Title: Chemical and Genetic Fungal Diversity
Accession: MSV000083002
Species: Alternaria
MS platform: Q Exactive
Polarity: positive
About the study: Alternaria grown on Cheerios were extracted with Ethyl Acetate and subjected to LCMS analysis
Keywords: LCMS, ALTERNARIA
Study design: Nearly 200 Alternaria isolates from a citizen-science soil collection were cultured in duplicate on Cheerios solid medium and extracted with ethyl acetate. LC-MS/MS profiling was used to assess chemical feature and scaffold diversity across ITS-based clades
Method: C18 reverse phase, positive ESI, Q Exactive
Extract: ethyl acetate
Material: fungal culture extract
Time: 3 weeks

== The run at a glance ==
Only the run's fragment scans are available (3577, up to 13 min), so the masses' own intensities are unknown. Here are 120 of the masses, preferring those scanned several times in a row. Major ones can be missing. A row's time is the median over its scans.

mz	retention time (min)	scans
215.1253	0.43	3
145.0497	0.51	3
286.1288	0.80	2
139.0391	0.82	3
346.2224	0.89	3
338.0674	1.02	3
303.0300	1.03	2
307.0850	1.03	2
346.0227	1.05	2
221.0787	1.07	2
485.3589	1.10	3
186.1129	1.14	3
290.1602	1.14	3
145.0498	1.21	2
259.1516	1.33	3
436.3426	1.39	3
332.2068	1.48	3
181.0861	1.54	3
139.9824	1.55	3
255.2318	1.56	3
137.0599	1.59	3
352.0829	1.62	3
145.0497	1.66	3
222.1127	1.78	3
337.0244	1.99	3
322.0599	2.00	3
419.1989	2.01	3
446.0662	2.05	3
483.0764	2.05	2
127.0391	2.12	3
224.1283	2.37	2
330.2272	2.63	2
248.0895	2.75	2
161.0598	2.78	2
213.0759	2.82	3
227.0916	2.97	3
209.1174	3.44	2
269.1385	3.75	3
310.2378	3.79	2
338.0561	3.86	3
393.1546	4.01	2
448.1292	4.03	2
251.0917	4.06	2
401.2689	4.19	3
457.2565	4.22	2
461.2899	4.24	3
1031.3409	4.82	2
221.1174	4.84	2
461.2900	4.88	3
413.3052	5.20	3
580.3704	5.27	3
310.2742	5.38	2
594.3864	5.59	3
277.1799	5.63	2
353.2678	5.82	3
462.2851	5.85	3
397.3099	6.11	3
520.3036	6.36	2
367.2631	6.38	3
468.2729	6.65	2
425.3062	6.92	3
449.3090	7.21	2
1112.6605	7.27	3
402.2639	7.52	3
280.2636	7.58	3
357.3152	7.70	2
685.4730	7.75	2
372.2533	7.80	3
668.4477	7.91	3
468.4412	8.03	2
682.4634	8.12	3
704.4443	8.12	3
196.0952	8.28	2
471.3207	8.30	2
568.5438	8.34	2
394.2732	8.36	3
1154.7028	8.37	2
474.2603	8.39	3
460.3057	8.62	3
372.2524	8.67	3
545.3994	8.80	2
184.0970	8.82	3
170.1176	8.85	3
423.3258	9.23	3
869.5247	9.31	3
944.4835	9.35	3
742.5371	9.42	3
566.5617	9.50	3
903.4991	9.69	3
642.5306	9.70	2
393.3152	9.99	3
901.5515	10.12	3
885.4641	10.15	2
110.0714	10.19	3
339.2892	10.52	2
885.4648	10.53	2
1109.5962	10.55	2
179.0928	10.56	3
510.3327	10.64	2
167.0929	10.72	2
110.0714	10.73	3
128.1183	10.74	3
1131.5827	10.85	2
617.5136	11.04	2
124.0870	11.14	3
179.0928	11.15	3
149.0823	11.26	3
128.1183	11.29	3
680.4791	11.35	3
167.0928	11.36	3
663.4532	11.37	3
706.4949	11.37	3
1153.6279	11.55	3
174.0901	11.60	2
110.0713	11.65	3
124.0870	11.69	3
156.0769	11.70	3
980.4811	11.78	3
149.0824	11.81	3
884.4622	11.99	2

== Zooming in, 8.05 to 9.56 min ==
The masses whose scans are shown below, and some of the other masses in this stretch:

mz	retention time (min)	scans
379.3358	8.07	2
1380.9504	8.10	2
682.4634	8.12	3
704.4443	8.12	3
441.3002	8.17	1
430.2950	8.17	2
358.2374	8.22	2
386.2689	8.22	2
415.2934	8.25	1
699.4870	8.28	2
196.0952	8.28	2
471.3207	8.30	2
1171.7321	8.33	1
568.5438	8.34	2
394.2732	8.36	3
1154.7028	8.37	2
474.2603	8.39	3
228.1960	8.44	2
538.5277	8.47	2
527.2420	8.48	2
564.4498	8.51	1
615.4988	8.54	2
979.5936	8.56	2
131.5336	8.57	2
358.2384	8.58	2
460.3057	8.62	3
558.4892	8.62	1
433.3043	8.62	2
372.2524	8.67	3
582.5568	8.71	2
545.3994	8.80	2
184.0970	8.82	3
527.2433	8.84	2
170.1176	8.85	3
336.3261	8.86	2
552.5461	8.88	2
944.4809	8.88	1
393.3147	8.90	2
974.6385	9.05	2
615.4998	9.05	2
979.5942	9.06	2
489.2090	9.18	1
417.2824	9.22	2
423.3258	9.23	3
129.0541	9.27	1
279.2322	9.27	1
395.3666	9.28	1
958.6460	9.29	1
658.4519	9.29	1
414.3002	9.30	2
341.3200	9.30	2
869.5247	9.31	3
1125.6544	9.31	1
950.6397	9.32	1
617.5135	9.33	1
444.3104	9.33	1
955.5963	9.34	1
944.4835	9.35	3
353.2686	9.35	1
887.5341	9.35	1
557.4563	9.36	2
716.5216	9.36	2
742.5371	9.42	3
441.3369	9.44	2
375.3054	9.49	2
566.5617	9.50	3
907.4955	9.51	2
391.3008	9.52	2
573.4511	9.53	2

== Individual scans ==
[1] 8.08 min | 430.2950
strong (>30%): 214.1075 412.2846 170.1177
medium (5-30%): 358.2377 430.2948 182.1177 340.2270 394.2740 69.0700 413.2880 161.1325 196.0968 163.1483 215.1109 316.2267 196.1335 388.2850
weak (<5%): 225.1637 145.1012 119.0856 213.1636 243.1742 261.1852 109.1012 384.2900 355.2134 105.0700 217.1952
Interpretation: Level 2: C26H39NO4 | [M+H]+ | CCC(C)c1c(O)c(C(=O)C2C3C(C)CC(C)CC3C=CC2C2(C)OC2C)c(O)n1C.
Fragment ions: 69.0700 = C5H9+; 105.0700 = C8H9+; 109.1012 = C8H13+; 119.0856 = C9H11+; 145.1012 = C11H13+; 161.1325 = C12H17+; 163.1483 = C12H19+; 170.1177 = C9H16NO2+ (*c1c(O)c(C(C)CC)n(C)c1O); 182.1177 = C10H16NO2+; 196.0968 = C10H14NO3+ (*C(=O)c1c(O)c(C(C)CC)n(C)c1O); 196.1335 = C11H18NO2+; 213.1636 = C16H21+; 214.1075 = C10H16NO4+; 217.1952 = C16H25+; 225.1637 = C17H21+; 243.1742 = C17H23O+; 261.1852 = C17H25O2+ (*C(=O)C1C2C(C)CC(C)CC2C=CC1C1(C)OC1C); 316.2267 = C20H30NO2+; 340.2270 = C22H30NO2+ (C4H10O2 lost); 358.2377 = C22H32NO3+ (*C1C=CC2CC(C)CC(C)C2C1C(=O)c1c(O)c(C(C)CC)n(C)c1O); 384.2900 = C25H38NO2+ (CH2O2 lost); 388.2850 = C24H38NO3+ (C2H2O lost); 394.2740 = C26H36NO2+ (2 H2O lost); 412.2846 = C26H38NO3+ (H2O lost); 430.2948 = C26H40NO4+ (precursor)

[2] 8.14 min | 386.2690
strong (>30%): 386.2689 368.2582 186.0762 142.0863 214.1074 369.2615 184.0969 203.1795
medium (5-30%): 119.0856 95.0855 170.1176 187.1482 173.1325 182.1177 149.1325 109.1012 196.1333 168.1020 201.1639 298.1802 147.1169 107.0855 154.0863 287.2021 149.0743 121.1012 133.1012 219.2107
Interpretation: C24H36NO3+; most likely C24H35NO3 as [M+H]+. No structure assigned.
Fragment ions: 95.0855 = C7H11+; 107.0855 = C8H11+; 109.1012 = C8H13+; 119.0856 = C9H11+; 121.1012 = C9H13+; 133.1012 = C10H13+; 142.0863 = C7H12NO2+; 147.1169 = C11H15+; 149.1325 = C11H17+; 154.0863 = C8H12NO2+; 168.1020 = C9H14NO2+; 170.1176 = C9H16NO2+; 173.1325 = C13H17+; 182.1177 = C10H16NO2+; 184.0969 = C9H14NO3+; 187.1482 = C14H19+; 196.1333 = C11H18NO2+; 201.1639 = C15H21+; 203.1795 = C15H23+; 219.2107 = C16H27+; 298.1802 = C19H24NO2+ (C5H12O lost); 368.2582 = C24H34NO2+ (H2O lost); 386.2689 = C24H36NO3+ (precursor)

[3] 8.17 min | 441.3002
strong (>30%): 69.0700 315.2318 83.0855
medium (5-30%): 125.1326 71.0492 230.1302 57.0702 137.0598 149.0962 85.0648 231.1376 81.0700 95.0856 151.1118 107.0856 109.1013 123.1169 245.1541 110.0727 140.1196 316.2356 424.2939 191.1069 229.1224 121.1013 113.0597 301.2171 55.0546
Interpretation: Composition C28H41O4+; not identified further.
Fragment ions: 55.0546 = C4H7+; 57.0702 = C4H9+; 69.0700 = C5H9+; 71.0492 = C4H7O+; 81.0700 = C6H9+; 83.0855 = C6H11+; 85.0648 = C5H9O+; 95.0856 = C7H11+; 107.0856 = C8H11+; 109.1013 = C8H13+; 113.0597 = C6H9O2+; 121.1013 = C9H13+; 123.1169 = C9H15+; 125.1326 = C9H17+; 137.0598 = C8H9O2+; 149.0962 = C10H13O+; 151.1118 = C10H15O+; 191.1069 = C12H15O2+; 229.1224 = C15H17O2+; 230.1302 = C15H18O2+•; 231.1376 = C15H19O2+; 245.1541 = C16H21O2+; 301.2171 = C20H29O2+; 315.2318 = C21H31O2+

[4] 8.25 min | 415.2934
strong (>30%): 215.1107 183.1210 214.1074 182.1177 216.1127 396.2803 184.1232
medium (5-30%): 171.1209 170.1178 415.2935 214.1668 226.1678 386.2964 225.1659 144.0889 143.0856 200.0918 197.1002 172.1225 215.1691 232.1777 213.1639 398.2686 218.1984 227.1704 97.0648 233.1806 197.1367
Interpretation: Low-mass fragments fit 170.1178 C9H16NO2+, 143.0856 C11H11+, 97.0648 C6H9O+. Formula: undetermined. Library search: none.

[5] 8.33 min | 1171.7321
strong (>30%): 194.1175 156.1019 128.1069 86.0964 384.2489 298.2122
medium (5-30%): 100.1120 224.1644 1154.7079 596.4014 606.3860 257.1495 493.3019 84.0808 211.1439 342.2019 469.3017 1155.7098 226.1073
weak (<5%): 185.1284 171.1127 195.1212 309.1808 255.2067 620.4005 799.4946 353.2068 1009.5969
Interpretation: Composition C59H99N10O14+; not identified further. Another ion of the same compound would help confirm this.
Fragment ions: 84.0808 = C5H10N+; 86.0964 = C5H12N+; 100.1120 = C6H14N+; 128.1069 = C7H14NO+; 156.1019 = C8H14NO2+; 171.1127 = C8H15N2O2+; 185.1284 = C9H17N2O2+; 194.1175 = C11H16NO2+; 211.1439 = C11H19N2O2+; 224.1644 = C13H22NO2+; 226.1073 = C11H16NO4+; 257.1495 = C12H21N2O4+; 298.2122 = C15H28N3O3+; 309.1808 = C16H25N2O4+; 342.2019 = C16H28N3O5+; 384.2489 = C19H34N3O5+; 1154.7079 = C59H96N9O14+ (NH3 lost)

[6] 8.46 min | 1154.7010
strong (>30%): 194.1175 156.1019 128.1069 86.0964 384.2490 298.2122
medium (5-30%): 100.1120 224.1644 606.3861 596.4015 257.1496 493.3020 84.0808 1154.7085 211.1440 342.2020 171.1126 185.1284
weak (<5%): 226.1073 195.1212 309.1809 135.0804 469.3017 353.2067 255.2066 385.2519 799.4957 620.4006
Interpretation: Tentatively Clavariopsin G, CCC(C)C1C(=O)N(C)C(CC(C)C)C(=O)NCC(=O)N(C)C(C(C)C)C(=O)NC(Cc2ccc(OC)cc2)C(=O)OC(C(C)C)C(=O)N2CCCCC2C(=O)N(C)C(C(C)C)C(=O)NC(C(C)C)C(=O)N(C)C(CC(=O)O)C(=O)N1C or a related isomer (C59H95N9O14, [M+H]+).
Fragment ions: 84.0808 = C5H10N+; 86.0964 = C5H12N+; 100.1120 = C6H14N+; 128.1069 = C7H14NO+; 156.1019 = C8H14NO2+; 171.1126 = C8H15N2O2+; 185.1284 = C9H17N2O2+; 194.1175 = C11H16NO2+; 211.1440 = C11H19N2O2+; 224.1644 = C13H22NO2+; 226.1073 = C11H16NO4+; 257.1496 = C12H21N2O4+; 298.2122 = C15H28N3O3+; 309.1809 = C16H25N2O4+; 342.2020 = C16H28N3O5+; 384.2490 = C19H34N3O5+; 1154.7085 = C59H96N9O14+ (precursor)

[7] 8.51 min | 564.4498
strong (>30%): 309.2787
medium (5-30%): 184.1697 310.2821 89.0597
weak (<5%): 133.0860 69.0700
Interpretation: Tentatively CCCCCCCCC=CCCCCCCCC(=O)OCCOCCOCCOCCOCCOCCO or a related isomer (C30H58O8, [M+NH4]+).
Fragment ions: 184.1697 = C11H22NO+; 309.2787 = C20H37O2+

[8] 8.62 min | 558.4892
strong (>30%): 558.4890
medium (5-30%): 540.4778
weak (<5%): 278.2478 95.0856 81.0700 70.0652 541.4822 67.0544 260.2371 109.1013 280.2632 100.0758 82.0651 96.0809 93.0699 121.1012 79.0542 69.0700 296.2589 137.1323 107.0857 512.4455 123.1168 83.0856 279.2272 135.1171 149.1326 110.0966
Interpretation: C36H64NO3+; most likely C36H63NO3 as [M+H]+. No structure assigned.
Fragment ions: 67.0544 = C5H7+; 69.0700 = C5H9+; 70.0652 = C4H8N+; 79.0542 = C6H7+; 81.0700 = C6H9+; 82.0651 = C5H8N+; 83.0856 = C6H11+; 93.0699 = C7H9+; 95.0856 = C7H11+; 96.0809 = C6H10N+; 100.0758 = C5H10NO+; 107.0857 = C8H11+; 109.1013 = C8H13+; 110.0966 = C7H12N+; 121.1012 = C9H13+; 123.1168 = C9H15+; 135.1171 = C10H15+; 137.1323 = C10H17+; 149.1326 = C11H17+; 260.2371 = C18H30N+; 278.2478 = C18H32NO+; 280.2632 = C18H34NO+; 296.2589 = C18H34NO2+; 512.4455 = C34H58NO2+ (C2H6O lost); 540.4778 = C36H62NO2+ (H2O lost); 558.4890 = C36H64NO3+ (precursor)

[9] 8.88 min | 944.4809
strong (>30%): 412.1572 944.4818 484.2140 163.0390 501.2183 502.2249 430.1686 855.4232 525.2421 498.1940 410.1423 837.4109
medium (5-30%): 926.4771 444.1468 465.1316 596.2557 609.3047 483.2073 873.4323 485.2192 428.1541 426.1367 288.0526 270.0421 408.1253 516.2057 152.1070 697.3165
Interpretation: Low-mass fragments fit 152.1070 C9H14NO+. Formula: undetermined. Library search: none.

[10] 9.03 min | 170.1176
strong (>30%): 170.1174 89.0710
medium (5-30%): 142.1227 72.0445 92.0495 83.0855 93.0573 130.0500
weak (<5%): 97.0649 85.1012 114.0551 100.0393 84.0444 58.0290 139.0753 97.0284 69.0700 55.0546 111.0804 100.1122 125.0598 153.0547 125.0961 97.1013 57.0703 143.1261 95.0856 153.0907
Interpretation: C9H16NO2+; most likely C9H15NO2 as [M+H]+. No structure assigned.
Fragment ions: 55.0546 = C4H7+; 58.0290 = C2H4NO+; 69.0700 = C5H9+; 72.0445 = C3H6NO+ (C6H10O lost); 83.0855 = C6H11+ (C3H5NO2 lost); 84.0444 = C4H6NO+ (C5H10O lost); 85.1012 = C6H13+ (C3H3NO2 lost); 92.0495 = C6H6N+; 93.0573 = C6H7N+•; 97.0284 = C5H5O2+ (C4H11N lost); 97.0649 = C6H9O+ (C3H7NO lost); 100.0393 = C4H6NO2+ (C5H10 lost); 100.1122 = C6H14N+ (C3H2O2 lost); 111.0804 = C7H11O+ (C2H5NO lost); 114.0551 = C5H8NO2+ (C4H8 lost); 125.0598 = C7H9O2+ (C2H7N lost); 139.0753 = C8H11O2+ (CH5N lost); 142.1227 = C8H16NO+ (CO lost); 170.1174 = C9H16NO2+ (precursor)

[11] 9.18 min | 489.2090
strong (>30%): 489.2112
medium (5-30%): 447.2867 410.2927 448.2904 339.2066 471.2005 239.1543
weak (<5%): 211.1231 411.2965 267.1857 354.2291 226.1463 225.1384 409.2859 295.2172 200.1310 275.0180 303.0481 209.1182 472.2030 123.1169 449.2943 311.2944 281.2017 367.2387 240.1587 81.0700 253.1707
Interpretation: Ion formula probably C26H38BrN2O2+.
Fragment ions: 123.1169 = C9H15+; 211.1231 = C14H15N2+; 225.1384 = C15H17N2+; 239.1543 = C16H19N2+; 267.1857 = C18H23N2+; 275.0180 = C13H12BrN2+; 281.2017 = C19H25N2+; 295.2172 = C20H27N2+; 303.0481 = C15H16BrN2+; 339.2066 = C21H27N2O2+; 354.2291 = C22H30N2O2+•; 367.2387 = C23H31N2O2+; 409.2859 = C26H37N2O2+ (HBr lost); 410.2927 = C26H38N2O2+•; 471.2005 = C26H36BrN2O+ (H2O lost); 489.2112 = C26H38BrN2O2+ (precursor)

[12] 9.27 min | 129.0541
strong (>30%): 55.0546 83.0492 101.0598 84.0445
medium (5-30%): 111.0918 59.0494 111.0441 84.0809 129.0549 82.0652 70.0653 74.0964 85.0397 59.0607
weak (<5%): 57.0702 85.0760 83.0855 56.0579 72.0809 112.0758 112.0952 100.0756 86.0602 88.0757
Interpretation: Precursor loses H2O to 111.0441, CO to 101.0598, CH2O2 to 83.0492, C2H2O3 to 55.0546. Low-mass fragments fit 111.0441 C6H7O2+, 101.0598 C5H9O2+, 85.0397 C3H5N2O+, 84.0445 C4H6NO+, 83.0492 C5H7O+, 59.0607 C2H7N2+, 59.0494 C3H7O+, 55.0546 C4H7+. Formula: undetermined. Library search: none.

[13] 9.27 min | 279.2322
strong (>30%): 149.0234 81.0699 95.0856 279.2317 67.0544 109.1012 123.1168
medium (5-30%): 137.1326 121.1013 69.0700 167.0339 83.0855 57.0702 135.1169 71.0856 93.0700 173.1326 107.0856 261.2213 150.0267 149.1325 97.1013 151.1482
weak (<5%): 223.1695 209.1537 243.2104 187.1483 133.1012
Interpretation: Composition C18H31O2+; not identified further.
Fragment ions: 57.0702 = C4H9+; 67.0544 = C5H7+; 69.0700 = C5H9+; 71.0856 = C5H11+; 81.0699 = C6H9+; 83.0855 = C6H11+; 93.0700 = C7H9+; 95.0856 = C7H11+; 97.1013 = C7H13+; 107.0856 = C8H11+; 109.1012 = C8H13+; 121.1013 = C9H13+; 123.1168 = C9H15+; 133.1012 = C10H13+; 135.1169 = C10H15+; 137.1326 = C10H17+; 149.1325 = C11H17+; 151.1482 = C11H19+; 209.1537 = C13H21O2+ (C5H10 lost); 223.1695 = C14H23O2+ (C4H8 lost); 243.2104 = C18H27+ (2 H2O lost); 261.2213 = C18H29O+ (H2O lost); 279.2317 = C18H31O2+ (precursor)

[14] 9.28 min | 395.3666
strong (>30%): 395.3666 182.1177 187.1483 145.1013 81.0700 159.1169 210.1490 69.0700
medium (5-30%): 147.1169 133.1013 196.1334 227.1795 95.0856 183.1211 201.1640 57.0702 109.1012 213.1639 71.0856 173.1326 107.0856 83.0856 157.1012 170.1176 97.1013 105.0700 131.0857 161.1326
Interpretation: Ion formula probably C29H47+.
Structure candidates for C29H50O2 [M+H-2H2O]+, most likely first: CCC(CCC(C)C1CCC2C3CC=C4CC(O)CCC4(C)C3CC(O)C12C)C(C)C (0.06); Ikshusterol, CCC(CCC(C)C1CCC2C3C(O)C=C4CC(O)CCC4(C)C3CCC12C)C(C)C (0.04); other (0.90)
Fragment ions: 57.0702 = C4H9+; 69.0700 = C5H9+; 71.0856 = C5H11+; 81.0700 = C6H9+; 83.0856 = C6H11+; 95.0856 = C7H11+; 97.1013 = C7H13+; 105.0700 = C8H9+; 107.0856 = C8H11+; 109.1012 = C8H13+; 131.0857 = C10H11+; 133.1013 = C10H13+; 145.1013 = C11H13+; 147.1169 = C11H15+; 157.1012 = C12H13+; 159.1169 = C12H15+; 161.1326 = C12H17+; 173.1326 = C13H17+; 187.1483 = C14H19+; 201.1640 = C15H21+; 213.1639 = C16H21+; 227.1795 = C17H23+; 395.3666 = C29H47+ (precursor)

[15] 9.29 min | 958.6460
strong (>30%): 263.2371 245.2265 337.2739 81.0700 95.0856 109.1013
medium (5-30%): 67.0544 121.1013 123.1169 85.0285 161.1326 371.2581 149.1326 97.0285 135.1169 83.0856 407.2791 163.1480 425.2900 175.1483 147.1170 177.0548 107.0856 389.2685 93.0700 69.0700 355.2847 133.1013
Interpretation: Low-mass fragments fit 163.1480 C12H19+, 161.1326 C12H17+, 149.1326 C11H17+, 147.1170 C11H15+, 135.1169 C10H15+, 133.1013 C10H13+, 123.1169 C9H15+, 121.1013 C9H13+, 109.1013 C8H13+, 107.0856 C8H11+, 97.0285 C5H5O2+, 95.0856 C7H11+, 93.0700 C7H9+, 85.0285 C4H5O2+, 83.0856 C6H11+, 81.0700 C6H9+, 69.0700 C5H9+, 67.0544 C5H7+. Formula: undetermined. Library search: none.

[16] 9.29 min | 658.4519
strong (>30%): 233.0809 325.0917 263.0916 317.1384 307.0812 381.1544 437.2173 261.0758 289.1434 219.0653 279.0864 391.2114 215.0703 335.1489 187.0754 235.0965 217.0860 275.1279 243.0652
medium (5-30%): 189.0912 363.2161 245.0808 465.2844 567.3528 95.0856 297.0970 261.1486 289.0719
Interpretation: Ion formula probably C35H64NO10+.
Fragment ions: 95.0856 = C7H11+; 187.0754 = C12H11O2+; 189.0912 = C12H13O2+; 215.0703 = C13H11O3+; 217.0860 = C13H13O3+; 219.0653 = C12H11O4+; 233.0809 = C13H13O4+; 235.0965 = C13H15O4+; 243.0652 = C14H11O4+; 245.0808 = C14H13O4+; 261.0758 = C14H13O5+; 261.1486 = C16H21O3+; 263.0916 = C14H15O5+; 275.1279 = C16H19O4+; 279.0864 = C14H15O6+; 289.0719 = C15H13O6+; 289.1434 = C17H21O4+; 297.0970 = C14H17O7+; 307.0812 = C15H15O7+; 317.1384 = C18H21O5+; 325.0917 = C15H17O8+; 335.1489 = C18H23O6+

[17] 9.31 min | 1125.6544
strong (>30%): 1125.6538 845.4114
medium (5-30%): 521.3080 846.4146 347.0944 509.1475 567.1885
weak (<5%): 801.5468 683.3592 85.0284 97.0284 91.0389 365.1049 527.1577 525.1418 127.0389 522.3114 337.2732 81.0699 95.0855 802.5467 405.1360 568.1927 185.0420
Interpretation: Low-mass fragments fit 97.0284 C5H5O2+, 91.0389 C3H7O3+, 85.0284 C4H5O2+. Formula: undetermined. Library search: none.

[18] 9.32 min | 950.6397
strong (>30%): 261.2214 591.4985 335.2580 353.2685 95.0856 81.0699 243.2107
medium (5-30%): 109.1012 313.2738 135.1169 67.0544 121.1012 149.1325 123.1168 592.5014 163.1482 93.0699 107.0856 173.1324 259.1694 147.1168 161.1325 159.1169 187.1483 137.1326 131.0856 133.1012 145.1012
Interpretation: Low-mass fragments fit 173.1324 C13H17+, 163.1482 C12H19+, 161.1325 C12H17+, 159.1169 C12H15+, 149.1325 C11H17+, 147.1168 C11H15+, 145.1012 C11H13+, 137.1326 C10H17+, 135.1169 C10H15+, 133.1012 C10H13+, 131.0856 C10H11+, 123.1168 C9H15+, 121.1012 C9H13+, 109.1012 C8H13+, 107.0856 C8H11+, 95.0856 C7H11+, 93.0699 C7H9+, 81.0699 C6H9+, 67.0544 C5H7+. Formula: undetermined. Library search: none.

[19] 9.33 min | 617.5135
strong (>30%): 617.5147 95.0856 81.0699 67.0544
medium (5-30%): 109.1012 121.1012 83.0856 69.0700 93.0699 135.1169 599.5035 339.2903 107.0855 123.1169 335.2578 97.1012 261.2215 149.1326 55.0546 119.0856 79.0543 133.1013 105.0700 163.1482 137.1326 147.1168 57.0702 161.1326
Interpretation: Ion formula probably C39H69O5+.
Fragment ions: 55.0546 = C4H7+; 57.0702 = C4H9+; 67.0544 = C5H7+; 69.0700 = C5H9+; 79.0543 = C6H7+; 81.0699 = C6H9+; 83.0856 = C6H11+; 93.0699 = C7H9+; 95.0856 = C7H11+; 97.1012 = C7H13+; 105.0700 = C8H9+; 107.0855 = C8H11+; 109.1012 = C8H13+; 119.0856 = C9H11+; 121.1012 = C9H13+; 123.1169 = C9H15+; 133.1013 = C10H13+; 135.1169 = C10H15+; 137.1326 = C10H17+; 147.1168 = C11H15+; 149.1326 = C11H17+; 161.1326 = C12H17+; 163.1482 = C12H19+; 261.2215 = C18H29O+; 335.2578 = C21H35O3+; 339.2903 = C21H39O3+; 599.5035 = C39H67O4+ (H2O lost); 617.5147 = C39H69O5+ (precursor)

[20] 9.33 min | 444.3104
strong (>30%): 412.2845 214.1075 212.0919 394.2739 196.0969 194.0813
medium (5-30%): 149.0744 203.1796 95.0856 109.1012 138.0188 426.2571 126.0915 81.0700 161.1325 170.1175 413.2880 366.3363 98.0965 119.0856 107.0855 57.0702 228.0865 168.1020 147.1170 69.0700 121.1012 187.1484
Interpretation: C27H42NO4+; most likely C27H41NO4 as [M+H]+. No structure assigned.
Fragment ions: 57.0702 = C4H9+; 69.0700 = C5H9+; 81.0700 = C6H9+; 95.0856 = C7H11+; 98.0965 = C6H12N+; 107.0855 = C8H11+; 109.1012 = C8H13+; 119.0856 = C9H11+; 121.1012 = C9H13+; 126.0915 = C7H12NO+; 138.0188 = C6H4NO3+; 147.1170 = C11H15+; 161.1325 = C12H17+; 168.1020 = C9H14NO2+; 170.1175 = C9H16NO2+; 187.1484 = C14H19+; 194.0813 = C10H12NO3+; 196.0969 = C10H14NO3+; 203.1796 = C15H23+; 212.0919 = C10H14NO4+; 214.1075 = C10H16NO4+; 394.2739 = C26H36NO2+; 412.2845 = C26H38NO3+ (CH4O lost)

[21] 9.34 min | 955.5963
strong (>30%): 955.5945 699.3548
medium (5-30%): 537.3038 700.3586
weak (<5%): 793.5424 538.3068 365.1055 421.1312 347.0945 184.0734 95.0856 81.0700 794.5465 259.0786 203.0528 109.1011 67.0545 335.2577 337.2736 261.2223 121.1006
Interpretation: Ion formula probably C49H88NaO16+.
Fragment ions: 347.0945 = C12H20NaO10+; 365.1055 = C12H22NaO11+; 421.1312 = C15H26NaO12+; 537.3038 = C27H46NaO9+; 699.3548 = C33H56NaO14+; 793.5424 = C43H78NaO11+; 955.5945 = C49H88NaO16+ (precursor)

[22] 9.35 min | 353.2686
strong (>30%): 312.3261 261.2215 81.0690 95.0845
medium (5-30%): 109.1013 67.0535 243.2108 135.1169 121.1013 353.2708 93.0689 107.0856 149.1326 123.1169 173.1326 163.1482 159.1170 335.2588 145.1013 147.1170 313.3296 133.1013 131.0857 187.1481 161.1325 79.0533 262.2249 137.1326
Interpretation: Composition C21H37O4+; not identified further.
Fragment ions: 67.0535 = C5H7+; 79.0533 = C6H7+; 81.0690 = C6H9+; 107.0856 = C8H11+; 109.1013 = C8H13+; 121.1013 = C9H13+; 123.1169 = C9H15+; 131.0857 = C10H11+; 133.1013 = C10H13+; 135.1169 = C10H15+; 137.1326 = C10H17+; 145.1013 = C11H13+; 147.1170 = C11H15+; 149.1326 = C11H17+; 159.1170 = C12H15+; 161.1325 = C12H17+; 163.1482 = C12H19+; 173.1326 = C13H17+; 187.1481 = C14H19+; 243.2108 = C18H27+; 261.2215 = C18H29O+ (C3H8O3 lost); 335.2588 = C21H35O3+ (H2O lost); 353.2708 = C21H37O4+ (precursor)

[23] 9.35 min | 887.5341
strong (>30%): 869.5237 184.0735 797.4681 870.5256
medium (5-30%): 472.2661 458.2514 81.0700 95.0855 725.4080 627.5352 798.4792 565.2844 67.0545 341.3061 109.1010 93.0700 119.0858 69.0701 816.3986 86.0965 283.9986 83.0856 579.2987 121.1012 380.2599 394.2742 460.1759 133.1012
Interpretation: Precursor loses H2O to 869.5237. Low-mass fragments fit 133.1012 C10H13+, 121.1012 C9H13+, 119.0858 C9H11+, 109.1010 C8H13+, 95.0855 C7H11+, 93.0700 C7H9+, 86.0965 C5H12N+, 83.0856 C6H11+, 81.0700 C6H9+, 69.0701 C5H9+, 67.0545 C5H7+. Formula: undetermined. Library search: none.

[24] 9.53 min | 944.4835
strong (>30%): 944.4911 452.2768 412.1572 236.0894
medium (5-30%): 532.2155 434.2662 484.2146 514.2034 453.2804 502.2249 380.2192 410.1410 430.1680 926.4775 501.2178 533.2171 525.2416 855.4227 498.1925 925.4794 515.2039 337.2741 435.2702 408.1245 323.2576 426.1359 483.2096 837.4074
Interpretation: Formula: undetermined. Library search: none.

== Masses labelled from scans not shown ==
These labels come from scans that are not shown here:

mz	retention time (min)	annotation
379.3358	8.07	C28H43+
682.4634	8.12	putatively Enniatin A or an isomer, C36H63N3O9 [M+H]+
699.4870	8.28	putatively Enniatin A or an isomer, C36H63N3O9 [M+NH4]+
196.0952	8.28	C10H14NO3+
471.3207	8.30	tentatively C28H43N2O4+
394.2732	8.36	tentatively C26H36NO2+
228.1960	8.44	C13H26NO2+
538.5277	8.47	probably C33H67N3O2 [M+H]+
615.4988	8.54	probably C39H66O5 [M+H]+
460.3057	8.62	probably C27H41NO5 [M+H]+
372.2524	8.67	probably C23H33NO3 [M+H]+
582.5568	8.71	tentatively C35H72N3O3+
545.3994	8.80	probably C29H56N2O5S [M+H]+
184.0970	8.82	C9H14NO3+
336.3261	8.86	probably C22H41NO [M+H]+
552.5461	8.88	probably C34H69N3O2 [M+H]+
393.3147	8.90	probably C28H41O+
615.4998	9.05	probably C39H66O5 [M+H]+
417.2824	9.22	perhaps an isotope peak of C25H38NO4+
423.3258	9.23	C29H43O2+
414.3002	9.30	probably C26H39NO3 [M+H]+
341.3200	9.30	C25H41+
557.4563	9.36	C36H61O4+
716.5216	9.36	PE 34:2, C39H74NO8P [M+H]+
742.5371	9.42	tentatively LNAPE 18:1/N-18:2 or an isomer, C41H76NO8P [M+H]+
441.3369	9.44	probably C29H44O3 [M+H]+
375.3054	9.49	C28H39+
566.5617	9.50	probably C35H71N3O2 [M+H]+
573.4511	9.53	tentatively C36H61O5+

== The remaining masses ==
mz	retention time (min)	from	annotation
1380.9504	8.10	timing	probably [2M+NH4]+ of the molecule that gives 682.4634 (putatively Enniatin A or an isomer)
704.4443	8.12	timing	probably [M+Na]+ of the molecule that gives 682.4634 (putatively Enniatin A or an isomer)
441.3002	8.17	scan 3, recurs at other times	C28H41O4+ (perhaps background, or a peak's tail)
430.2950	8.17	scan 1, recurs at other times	putatively CCC(C)c1c(O)c(C(=O)C2C3C(C)CC(C)CC3C=CC2C2(C)OC2C)c(O)n1C, C26H39NO4 [M+H]+ (perhaps background, or a peak's tail)
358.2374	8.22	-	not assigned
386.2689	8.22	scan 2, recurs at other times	probably C24H35NO3 [M+H]+ (perhaps background, or a peak's tail)
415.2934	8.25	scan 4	not assigned
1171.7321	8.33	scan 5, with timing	probably [M+NH4]+ of the molecule that gives 1154.7028 (tentatively Clavariopsin G or an isomer)
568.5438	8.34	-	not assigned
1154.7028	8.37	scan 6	tentatively Clavariopsin G or an isomer, C59H95N9O14 [M+H]+
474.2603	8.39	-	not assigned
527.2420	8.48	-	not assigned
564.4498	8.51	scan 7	tentatively CCCCCCCCC=CCCCCCCCC(=O)OCCOCCOCCOCCOCCOCCO or an isomer, C30H58O8 [M+NH4]+, usually a lab contaminant
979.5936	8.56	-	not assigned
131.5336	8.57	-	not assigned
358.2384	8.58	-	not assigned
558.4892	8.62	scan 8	probably C36H63NO3 [M+H]+
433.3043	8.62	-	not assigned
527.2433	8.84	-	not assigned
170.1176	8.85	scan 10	probably C9H15NO2 [M+H]+
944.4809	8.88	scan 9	not assigned
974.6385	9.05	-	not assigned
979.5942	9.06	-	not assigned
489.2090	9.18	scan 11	tentatively C26H38BrN2O2+
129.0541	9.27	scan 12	not assigned
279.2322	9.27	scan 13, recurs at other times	C18H31O2+ (perhaps background, or a peak's tail)
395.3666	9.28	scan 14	tentatively C29H47+
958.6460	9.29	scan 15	not assigned
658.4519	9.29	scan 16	tentatively C35H64NO10+
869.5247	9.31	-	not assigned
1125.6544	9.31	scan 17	not assigned
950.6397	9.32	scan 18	not assigned
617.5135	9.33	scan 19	tentatively C39H69O5+
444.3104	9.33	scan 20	probably C27H41NO4 [M+H]+
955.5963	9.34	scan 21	tentatively C49H88NaO16+
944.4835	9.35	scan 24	not assigned
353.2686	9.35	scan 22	C21H37O4+
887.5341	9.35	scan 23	not assigned
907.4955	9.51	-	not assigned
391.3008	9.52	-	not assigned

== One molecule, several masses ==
- At 8.12 min, 3 masses probably come from one molecule, putatively Enniatin A or an isomer (C36H63N3O9): 682.4634 [M+H]+, 704.4443 [M+Na]+ and 1380.9504 [2M+NH4]+.
- At 8.37 min, 2 masses probably come from one molecule, tentatively Clavariopsin G or an isomer (C59H95N9O14): 1154.7028 [M+H]+ and 1171.7321 [M+NH4]+.